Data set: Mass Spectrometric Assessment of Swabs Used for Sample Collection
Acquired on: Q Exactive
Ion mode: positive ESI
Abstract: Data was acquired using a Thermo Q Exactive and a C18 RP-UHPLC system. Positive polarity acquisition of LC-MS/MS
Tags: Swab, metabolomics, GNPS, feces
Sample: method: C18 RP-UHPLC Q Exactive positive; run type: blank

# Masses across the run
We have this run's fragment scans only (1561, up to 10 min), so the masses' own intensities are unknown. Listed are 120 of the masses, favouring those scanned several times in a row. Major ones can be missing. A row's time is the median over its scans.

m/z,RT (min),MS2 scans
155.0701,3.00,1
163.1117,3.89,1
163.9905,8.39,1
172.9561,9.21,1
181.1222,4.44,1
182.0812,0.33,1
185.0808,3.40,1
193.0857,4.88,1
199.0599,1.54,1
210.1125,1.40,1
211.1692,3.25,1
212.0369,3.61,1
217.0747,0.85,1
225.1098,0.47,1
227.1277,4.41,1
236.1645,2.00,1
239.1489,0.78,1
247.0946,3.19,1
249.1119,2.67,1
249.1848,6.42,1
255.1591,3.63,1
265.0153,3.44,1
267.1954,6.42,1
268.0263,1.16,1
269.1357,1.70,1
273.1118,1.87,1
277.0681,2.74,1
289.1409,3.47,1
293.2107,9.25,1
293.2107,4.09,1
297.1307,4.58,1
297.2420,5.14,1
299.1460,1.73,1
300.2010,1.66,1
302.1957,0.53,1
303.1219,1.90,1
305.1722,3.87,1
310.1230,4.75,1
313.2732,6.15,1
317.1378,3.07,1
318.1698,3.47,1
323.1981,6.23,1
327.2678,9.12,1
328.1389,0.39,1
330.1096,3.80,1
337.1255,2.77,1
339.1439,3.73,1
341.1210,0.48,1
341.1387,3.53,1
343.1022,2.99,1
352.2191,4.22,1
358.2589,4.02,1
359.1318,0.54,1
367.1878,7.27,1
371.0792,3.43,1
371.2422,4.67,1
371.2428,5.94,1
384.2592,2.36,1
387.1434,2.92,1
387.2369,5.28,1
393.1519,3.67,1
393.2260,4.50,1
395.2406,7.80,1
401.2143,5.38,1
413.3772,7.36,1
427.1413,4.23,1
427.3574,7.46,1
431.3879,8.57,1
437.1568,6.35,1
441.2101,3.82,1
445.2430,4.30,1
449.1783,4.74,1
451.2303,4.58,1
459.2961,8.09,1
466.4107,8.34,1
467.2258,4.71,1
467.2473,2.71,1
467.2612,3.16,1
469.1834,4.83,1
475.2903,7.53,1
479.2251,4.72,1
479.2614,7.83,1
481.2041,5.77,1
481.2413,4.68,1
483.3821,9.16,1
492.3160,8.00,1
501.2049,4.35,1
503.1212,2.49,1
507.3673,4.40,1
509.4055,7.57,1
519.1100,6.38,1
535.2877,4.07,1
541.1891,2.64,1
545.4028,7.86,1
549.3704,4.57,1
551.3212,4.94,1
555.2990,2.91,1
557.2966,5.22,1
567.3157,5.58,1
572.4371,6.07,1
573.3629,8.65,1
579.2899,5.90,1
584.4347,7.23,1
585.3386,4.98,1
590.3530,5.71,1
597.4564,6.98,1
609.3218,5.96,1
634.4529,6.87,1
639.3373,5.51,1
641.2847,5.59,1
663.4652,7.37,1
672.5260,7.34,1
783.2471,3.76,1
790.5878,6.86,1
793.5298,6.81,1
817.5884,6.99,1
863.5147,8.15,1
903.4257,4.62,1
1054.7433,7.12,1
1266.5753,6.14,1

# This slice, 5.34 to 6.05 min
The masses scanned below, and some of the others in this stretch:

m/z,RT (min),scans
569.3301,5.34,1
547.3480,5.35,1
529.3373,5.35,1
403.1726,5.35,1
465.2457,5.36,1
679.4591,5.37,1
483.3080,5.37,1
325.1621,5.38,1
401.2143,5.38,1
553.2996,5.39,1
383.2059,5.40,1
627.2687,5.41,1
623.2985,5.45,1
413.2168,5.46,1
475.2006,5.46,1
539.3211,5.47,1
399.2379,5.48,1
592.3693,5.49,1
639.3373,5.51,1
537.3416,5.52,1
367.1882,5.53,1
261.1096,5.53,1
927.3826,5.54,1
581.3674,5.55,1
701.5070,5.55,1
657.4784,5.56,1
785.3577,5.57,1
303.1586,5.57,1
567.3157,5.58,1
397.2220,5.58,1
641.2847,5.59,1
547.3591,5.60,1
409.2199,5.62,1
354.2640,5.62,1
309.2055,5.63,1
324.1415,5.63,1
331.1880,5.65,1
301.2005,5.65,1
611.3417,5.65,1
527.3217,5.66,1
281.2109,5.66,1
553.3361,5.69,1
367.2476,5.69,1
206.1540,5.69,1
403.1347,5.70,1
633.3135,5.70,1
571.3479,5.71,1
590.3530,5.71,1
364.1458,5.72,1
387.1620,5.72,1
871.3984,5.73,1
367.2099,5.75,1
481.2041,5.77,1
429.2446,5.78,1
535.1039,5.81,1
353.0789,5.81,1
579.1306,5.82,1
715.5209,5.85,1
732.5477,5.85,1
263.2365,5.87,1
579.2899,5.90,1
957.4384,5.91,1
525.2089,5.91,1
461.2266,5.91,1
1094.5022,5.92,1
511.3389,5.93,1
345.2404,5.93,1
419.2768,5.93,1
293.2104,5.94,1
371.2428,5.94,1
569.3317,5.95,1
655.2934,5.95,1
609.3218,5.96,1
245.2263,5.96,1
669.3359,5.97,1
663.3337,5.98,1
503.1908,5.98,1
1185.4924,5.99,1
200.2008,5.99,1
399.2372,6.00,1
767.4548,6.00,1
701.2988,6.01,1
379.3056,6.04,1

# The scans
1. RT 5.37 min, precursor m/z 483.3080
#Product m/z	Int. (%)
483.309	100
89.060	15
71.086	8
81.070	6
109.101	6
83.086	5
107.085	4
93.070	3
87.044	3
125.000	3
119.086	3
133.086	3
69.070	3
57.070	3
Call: Assigned ions: 109.101 C8H13+, 81.070 C6H9+, 71.086 C5H11+. Ion C28H44NaO5+, likely [M+Na]+ of C28H44O5; structure open.

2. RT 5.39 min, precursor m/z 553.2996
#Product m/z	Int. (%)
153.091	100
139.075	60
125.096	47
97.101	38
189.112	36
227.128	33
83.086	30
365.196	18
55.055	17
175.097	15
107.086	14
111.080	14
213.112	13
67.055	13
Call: Tentative composition C29H45O10+. Another ion of the same compound would help confirm this.

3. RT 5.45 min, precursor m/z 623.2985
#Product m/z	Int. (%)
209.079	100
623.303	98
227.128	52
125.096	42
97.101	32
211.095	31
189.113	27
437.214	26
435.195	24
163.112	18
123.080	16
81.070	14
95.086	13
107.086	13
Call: Small ions: 163.112 C11H15O+, 125.096 C8H13O+, 123.080 C8H11O+, 97.101 C7H13+, 81.070 C6H9+. No formula scored well. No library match.

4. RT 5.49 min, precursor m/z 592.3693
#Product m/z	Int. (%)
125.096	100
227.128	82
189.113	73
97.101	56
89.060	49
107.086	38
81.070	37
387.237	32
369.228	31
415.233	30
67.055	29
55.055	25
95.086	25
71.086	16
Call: Ion C29H54NO11+, likely [M+NH4]+ of C29H50O11; structure open.

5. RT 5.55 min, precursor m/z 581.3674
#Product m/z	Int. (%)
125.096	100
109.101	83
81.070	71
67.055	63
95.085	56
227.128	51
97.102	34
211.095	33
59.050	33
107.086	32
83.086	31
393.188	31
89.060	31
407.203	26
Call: Small ions: 125.096 C8H13O+, 109.101 C8H13+, 95.085 C7H11+, 81.070 C6H9+, 67.055 C5H7+. Formula candidates: C30H54NaO9+ 0.09. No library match.

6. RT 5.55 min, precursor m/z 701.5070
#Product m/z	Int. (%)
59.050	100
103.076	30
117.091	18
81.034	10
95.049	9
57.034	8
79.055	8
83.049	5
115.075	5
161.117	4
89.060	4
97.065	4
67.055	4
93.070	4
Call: Small ions: 117.091 C6H13O2+, 103.076 C5H11O2+, 95.049 C6H7O+, 81.034 C5H5O+, 59.050 C3H7O+. No formula scored well. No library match.

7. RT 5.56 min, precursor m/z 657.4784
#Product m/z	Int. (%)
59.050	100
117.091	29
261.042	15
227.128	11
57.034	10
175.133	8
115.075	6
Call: Peaks explained: 227.128 C12H19O4+, 117.091 C6H13O2+, 59.050 C3H7O+. Best structure, with high confidence: PPG (11), CC(O)COC(C)COC(C)COC(C)COC(C)COC(C)COC(C)COC(C)COC(C)COC(C)COC(C)CO (C33H68O12, [M+H]+). Likely class: Organooxygen compounds.
Structure candidates for C33H68O12 [M+H]+, most likely first: PPG (11), CC(O)COC(C)COC(C)COC(C)COC(C)COC(C)COC(C)COC(C)COC(C)COC(C)COC(C)CO, p=0.91; something else, p=0.09

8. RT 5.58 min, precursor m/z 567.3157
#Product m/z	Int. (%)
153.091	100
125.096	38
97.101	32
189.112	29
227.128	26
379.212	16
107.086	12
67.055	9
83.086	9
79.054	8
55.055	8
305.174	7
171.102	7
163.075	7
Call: Tentative composition C30H47O10+. Another ion of the same compound would help confirm this.

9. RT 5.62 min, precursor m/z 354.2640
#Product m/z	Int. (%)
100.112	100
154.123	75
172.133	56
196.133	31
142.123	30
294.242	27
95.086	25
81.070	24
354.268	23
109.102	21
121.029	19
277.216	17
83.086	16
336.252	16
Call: Assigned product ions: 294.242 C18H32NO2+, 196.133 C11H18NO2+, 172.133 C9H18NO2+, 154.123 C9H16NO+, 142.123 C8H16NO+, 100.112 C6H14N+. The ion is C20H36NO4+.

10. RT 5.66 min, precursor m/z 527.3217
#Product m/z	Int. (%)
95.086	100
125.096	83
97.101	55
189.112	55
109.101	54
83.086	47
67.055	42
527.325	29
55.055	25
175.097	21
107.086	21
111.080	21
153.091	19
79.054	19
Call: Formula candidates: C28H47O9+ 0.79. Assuming C28H47O9+: assigned ions: 125.096 C8H13O+, 97.101 C7H13+, 95.086 C7H11+. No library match.

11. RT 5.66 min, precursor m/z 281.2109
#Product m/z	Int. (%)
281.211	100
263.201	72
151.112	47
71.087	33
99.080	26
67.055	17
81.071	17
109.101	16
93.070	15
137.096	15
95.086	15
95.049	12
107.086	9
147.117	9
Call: Assigned product ions: 263.201 C17H27O2+, 151.112 C10H15O+. Ion C17H29O3+, likely [M+H]+ of C17H28O3; structure open.
Structure candidates for C17H28O3 [M+H]+, most likely first: 5-Pentyl-2-furanoctanoic acid, CCCCCc1ccc(CCCCCCCC(=O)O)o1, p=0.34; something else, p=0.66

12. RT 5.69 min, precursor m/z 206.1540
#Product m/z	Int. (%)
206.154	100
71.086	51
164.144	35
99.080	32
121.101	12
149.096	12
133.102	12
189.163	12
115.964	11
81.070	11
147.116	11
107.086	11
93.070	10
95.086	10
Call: Fragment formulas: 164.144 C11H18N+, 121.101 C9H13+, 99.080 C6H11O+, 71.086 C5H11+. The ion is C13H20NO+.

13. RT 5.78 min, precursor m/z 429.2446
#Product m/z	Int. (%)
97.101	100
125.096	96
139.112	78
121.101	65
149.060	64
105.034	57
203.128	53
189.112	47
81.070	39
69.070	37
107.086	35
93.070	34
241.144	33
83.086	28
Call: Tentative composition C20H38NaO8+. Another ion of the same compound would help confirm this.

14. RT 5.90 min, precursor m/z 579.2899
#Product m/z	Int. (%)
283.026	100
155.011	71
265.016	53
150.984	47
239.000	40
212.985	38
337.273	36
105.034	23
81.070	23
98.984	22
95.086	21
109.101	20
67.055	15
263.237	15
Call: Tentative composition C27H48O11P+. A better scan would help confirm this.

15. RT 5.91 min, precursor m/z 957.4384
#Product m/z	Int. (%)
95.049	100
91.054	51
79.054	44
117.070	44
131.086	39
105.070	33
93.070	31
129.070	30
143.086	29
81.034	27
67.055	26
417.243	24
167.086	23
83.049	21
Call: Small ions: 131.086 C10H11+, 117.070 C9H9+, 95.049 C6H7O+, 91.054 C7H7+, 79.054 C6H7+. No formula scored well. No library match.

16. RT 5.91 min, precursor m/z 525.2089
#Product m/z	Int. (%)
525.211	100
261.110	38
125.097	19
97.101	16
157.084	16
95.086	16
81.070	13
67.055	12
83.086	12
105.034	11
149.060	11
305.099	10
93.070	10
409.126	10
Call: Ion C27H34NaO9+, likely [M+Na]+ of C27H34O9; structure open.

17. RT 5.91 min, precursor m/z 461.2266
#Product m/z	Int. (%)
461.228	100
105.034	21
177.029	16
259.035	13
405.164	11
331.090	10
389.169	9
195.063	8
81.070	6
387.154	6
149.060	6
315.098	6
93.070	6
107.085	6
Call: Losses from the precursor: C4H8 to 405.164. Tentative composition C20H39NaO8P+. Another ion of the same compound would help confirm this.

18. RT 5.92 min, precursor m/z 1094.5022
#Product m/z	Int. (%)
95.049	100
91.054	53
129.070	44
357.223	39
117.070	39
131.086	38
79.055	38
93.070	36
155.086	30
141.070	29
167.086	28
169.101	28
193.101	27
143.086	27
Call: Small ions: 131.086 C10H11+, 129.070 C10H9+, 117.070 C9H9+, 95.049 C6H7O+, 91.054 C7H7+. No formula scored well. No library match.

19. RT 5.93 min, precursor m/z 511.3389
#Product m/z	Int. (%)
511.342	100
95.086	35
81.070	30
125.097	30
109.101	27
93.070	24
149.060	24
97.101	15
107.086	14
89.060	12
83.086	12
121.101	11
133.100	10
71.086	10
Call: Tentative composition C30H48NaO5+. Another ion of the same compound would help confirm this.

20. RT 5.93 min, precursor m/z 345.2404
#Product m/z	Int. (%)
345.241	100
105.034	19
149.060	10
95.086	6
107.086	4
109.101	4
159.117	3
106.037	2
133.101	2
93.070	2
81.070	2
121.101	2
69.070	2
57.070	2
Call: Tentative composition C22H33O3+. Another ion of the same compound would help confirm this.

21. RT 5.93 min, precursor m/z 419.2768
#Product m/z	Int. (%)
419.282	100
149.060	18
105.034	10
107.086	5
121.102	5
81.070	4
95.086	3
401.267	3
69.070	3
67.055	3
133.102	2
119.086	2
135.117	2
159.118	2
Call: Losses from the precursor: H2O to 401.267. Small ions: 121.102 C9H13+, 107.086 C8H11+, 95.086 C7H11+, 81.070 C6H9+, 69.070 C5H9+. Formula candidates: C23H40NaO5+ 0.19; C20H39N2O7+ 0.11. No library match. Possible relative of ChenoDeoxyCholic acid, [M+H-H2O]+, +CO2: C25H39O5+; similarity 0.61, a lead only.

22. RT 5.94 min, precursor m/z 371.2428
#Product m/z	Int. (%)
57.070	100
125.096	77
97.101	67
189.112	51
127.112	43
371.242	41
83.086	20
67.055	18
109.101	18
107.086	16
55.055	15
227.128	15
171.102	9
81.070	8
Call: Peaks explained: 125.096 C8H13O+, 97.101 C7H13+, 57.070 C4H9+. Tentative composition C20H35O6+.

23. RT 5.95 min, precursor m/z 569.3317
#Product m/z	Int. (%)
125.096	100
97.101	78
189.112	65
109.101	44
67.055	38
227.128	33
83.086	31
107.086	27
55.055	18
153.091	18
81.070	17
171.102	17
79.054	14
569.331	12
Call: Formula candidates: C30H49O10+ 0.84. Assuming C30H49O10+: peaks explained: 189.112 C9H17O4+, 125.096 C8H13O+, 97.101 C7H13+. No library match.

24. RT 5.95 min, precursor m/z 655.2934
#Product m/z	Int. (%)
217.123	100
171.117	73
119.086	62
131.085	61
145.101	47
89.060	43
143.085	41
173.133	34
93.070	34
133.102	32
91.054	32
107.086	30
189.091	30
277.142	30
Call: Small ions: 171.117 C13H15+, 145.101 C11H13+, 131.085 C10H11+, 119.086 C9H11+, 89.060 C4H9O2+. Formula candidates: C32H47O14+ 0.23; C30H48NaO14+ 0.09. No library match.

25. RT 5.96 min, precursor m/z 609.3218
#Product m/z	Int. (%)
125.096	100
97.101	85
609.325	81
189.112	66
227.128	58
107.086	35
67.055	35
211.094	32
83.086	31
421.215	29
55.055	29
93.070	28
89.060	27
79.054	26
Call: Tentative composition C30H50NaO11+.

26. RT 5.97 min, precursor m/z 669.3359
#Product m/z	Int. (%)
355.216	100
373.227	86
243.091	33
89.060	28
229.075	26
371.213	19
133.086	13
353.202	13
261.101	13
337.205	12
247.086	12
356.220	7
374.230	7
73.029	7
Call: Small ions: 133.086 C6H13O3+, 89.060 C4H9O2+, 73.029 C3H5O2+. No formula scored well. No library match.

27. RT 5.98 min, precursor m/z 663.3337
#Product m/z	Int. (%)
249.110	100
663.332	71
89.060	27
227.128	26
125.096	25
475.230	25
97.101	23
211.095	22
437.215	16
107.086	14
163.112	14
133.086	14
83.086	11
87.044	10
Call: Ion C33H52NaO12+, likely [M+Na]+ of C33H52O12; structure open. Another ion of the same compound would help confirm this.

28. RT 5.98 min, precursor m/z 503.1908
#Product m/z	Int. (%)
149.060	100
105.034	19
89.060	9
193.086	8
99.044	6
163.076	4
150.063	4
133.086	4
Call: Fragments: 149.060 C9H9O2+, 105.034 C7H5O+, 89.060 C4H9O2+. Tentative composition C26H31O10+. Likely class: Benzene and substituted derivatives.

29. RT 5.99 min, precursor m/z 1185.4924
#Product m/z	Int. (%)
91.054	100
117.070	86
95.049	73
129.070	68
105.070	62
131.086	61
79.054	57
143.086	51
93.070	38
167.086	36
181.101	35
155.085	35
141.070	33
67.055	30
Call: Small ions: 129.070 C10H9+, 117.070 C9H9+, 105.070 C8H9+, 95.049 C6H7O+, 91.054 C7H7+. No formula scored well. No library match.

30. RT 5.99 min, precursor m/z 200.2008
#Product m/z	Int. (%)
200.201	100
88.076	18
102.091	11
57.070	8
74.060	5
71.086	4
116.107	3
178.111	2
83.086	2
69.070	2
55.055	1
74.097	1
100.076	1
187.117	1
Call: Peaks explained: 116.107 C6H14NO+, 102.091 C5H12NO+, 88.076 C4H10NO+, 74.060 C3H8NO+, 71.086 C5H11+, 57.070 C4H9+. [M+H]+ of C12H25NO; probably Dodecanamide, CCCCCCCCCCCC(N)=O or a near isomer. Likely class: Fatty Acyls.

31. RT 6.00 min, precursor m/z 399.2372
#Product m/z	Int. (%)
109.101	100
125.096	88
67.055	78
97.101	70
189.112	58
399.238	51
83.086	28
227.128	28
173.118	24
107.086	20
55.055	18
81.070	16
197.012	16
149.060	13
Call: Peaks explained: 189.112 C9H17O4+, 125.096 C8H13O+, 109.101 C8H13+, 97.101 C7H13+, 83.086 C6H11+, 67.055 C5H7+. Ion C21H35O7+, likely [M+H]+ of C21H34O7; structure open.

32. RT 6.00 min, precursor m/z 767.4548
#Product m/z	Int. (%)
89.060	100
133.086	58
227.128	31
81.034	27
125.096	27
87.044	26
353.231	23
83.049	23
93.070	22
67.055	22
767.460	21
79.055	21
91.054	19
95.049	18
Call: Tentative composition C39H68NaO13+. Another ion of the same compound would help confirm this.

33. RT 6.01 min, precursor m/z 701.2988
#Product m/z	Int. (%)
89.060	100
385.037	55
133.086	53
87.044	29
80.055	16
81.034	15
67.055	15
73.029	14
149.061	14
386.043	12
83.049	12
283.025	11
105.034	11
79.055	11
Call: Small ions: 133.086 C6H13O3+, 89.060 C4H9O2+, 87.044 C4H7O2+, 81.034 C5H5O+, 67.055 C5H7+. No formula scored well. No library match.

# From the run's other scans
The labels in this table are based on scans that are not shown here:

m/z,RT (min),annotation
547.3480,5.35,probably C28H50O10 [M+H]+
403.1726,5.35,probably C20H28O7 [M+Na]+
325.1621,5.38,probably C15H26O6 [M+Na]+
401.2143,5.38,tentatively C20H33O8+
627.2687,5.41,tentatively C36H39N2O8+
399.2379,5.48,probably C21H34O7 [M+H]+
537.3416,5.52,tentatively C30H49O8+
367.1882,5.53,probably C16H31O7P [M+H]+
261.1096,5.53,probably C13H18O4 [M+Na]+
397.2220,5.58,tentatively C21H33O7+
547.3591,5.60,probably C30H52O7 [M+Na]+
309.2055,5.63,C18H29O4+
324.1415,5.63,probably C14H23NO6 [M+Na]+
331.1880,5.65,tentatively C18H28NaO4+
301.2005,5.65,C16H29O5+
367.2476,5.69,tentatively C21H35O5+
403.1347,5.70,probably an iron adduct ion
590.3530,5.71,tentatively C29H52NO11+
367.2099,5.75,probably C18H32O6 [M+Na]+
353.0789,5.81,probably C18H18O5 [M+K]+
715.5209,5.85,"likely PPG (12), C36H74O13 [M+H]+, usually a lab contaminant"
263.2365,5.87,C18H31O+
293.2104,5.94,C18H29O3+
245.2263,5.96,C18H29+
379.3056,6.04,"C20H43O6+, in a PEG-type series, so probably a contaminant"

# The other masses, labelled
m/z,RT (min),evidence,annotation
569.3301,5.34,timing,probably [M+Na]+ of the molecule that gives 547.3480 (C28H50O10)
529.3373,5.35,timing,probably [M+H-H2O]+ of the molecule that gives 547.3480 (C28H50O10)
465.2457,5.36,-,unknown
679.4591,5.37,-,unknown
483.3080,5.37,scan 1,probably C28H44O5 [M+Na]+
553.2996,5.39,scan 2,tentatively C29H45O10+
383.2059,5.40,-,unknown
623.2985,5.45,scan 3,unknown
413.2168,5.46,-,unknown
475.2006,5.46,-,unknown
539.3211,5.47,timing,probably [M+H-2H2O]+ of the molecule that gives 592.3693 (C29H50O11)
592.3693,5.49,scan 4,probably C29H50O11 [M+NH4]+
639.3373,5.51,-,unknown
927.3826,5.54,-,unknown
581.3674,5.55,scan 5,unknown
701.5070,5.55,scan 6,unknown
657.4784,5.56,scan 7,"PPG (11), C33H68O12 [M+H]+, usually a lab contaminant"
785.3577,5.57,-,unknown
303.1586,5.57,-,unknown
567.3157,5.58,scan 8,tentatively C30H47O10+
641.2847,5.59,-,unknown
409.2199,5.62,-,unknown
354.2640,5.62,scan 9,C20H36NO4+
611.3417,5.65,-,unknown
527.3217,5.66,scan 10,unknown
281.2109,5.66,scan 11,probably C17H28O3 [M+H]+
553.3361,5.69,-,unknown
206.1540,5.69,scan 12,C13H20NO+
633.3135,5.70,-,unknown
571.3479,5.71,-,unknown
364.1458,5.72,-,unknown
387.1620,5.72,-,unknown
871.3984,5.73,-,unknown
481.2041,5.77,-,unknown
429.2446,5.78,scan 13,tentatively C20H38NaO8+
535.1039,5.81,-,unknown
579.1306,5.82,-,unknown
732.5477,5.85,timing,"probably [M+NH4]+ of the molecule that gives 715.5209 (likely PPG (12)), usually a lab contaminant"
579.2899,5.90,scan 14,tentatively C27H48O11P+
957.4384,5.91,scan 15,unknown
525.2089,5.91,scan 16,probably C27H34O9 [M+Na]+
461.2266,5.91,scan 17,tentatively C20H39NaO8P+
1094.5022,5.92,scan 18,unknown
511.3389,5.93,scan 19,tentatively C30H48NaO5+
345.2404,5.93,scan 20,tentatively C22H33O3+
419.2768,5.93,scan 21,unknown
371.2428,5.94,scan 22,tentatively C20H35O6+
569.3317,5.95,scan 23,unknown
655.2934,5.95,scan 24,unknown
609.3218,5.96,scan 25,tentatively C30H50NaO11+
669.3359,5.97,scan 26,unknown
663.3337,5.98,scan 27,probably C33H52O12 [M+Na]+
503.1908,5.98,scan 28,tentatively C26H31O10+
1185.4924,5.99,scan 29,unknown
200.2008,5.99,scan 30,"likely Dodecanamide or an isomer, C12H25NO [M+H]+, usually a lab contaminant"
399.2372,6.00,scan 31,probably C21H34O7 [M+H]+
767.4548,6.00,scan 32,tentatively C39H68NaO13+
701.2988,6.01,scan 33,unknown

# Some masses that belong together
- At 5.35 min, 3 masses probably come from one molecule, C28H50O10: 547.3480 [M+H]+, 569.3301 [M+Na]+ and 529.3373 [M+H-H2O]+.
- At 5.49 min, 2 masses probably come from one molecule, C29H50O11: 592.3693 [M+NH4]+ and 539.3211 [M+H-2H2O]+.
- At 5.85 min, 2 masses probably come from one molecule, likely PPG (12) (C36H74O13), usually a lab contaminant: 715.5209 [M+H]+ and 732.5477 [M+NH4]+.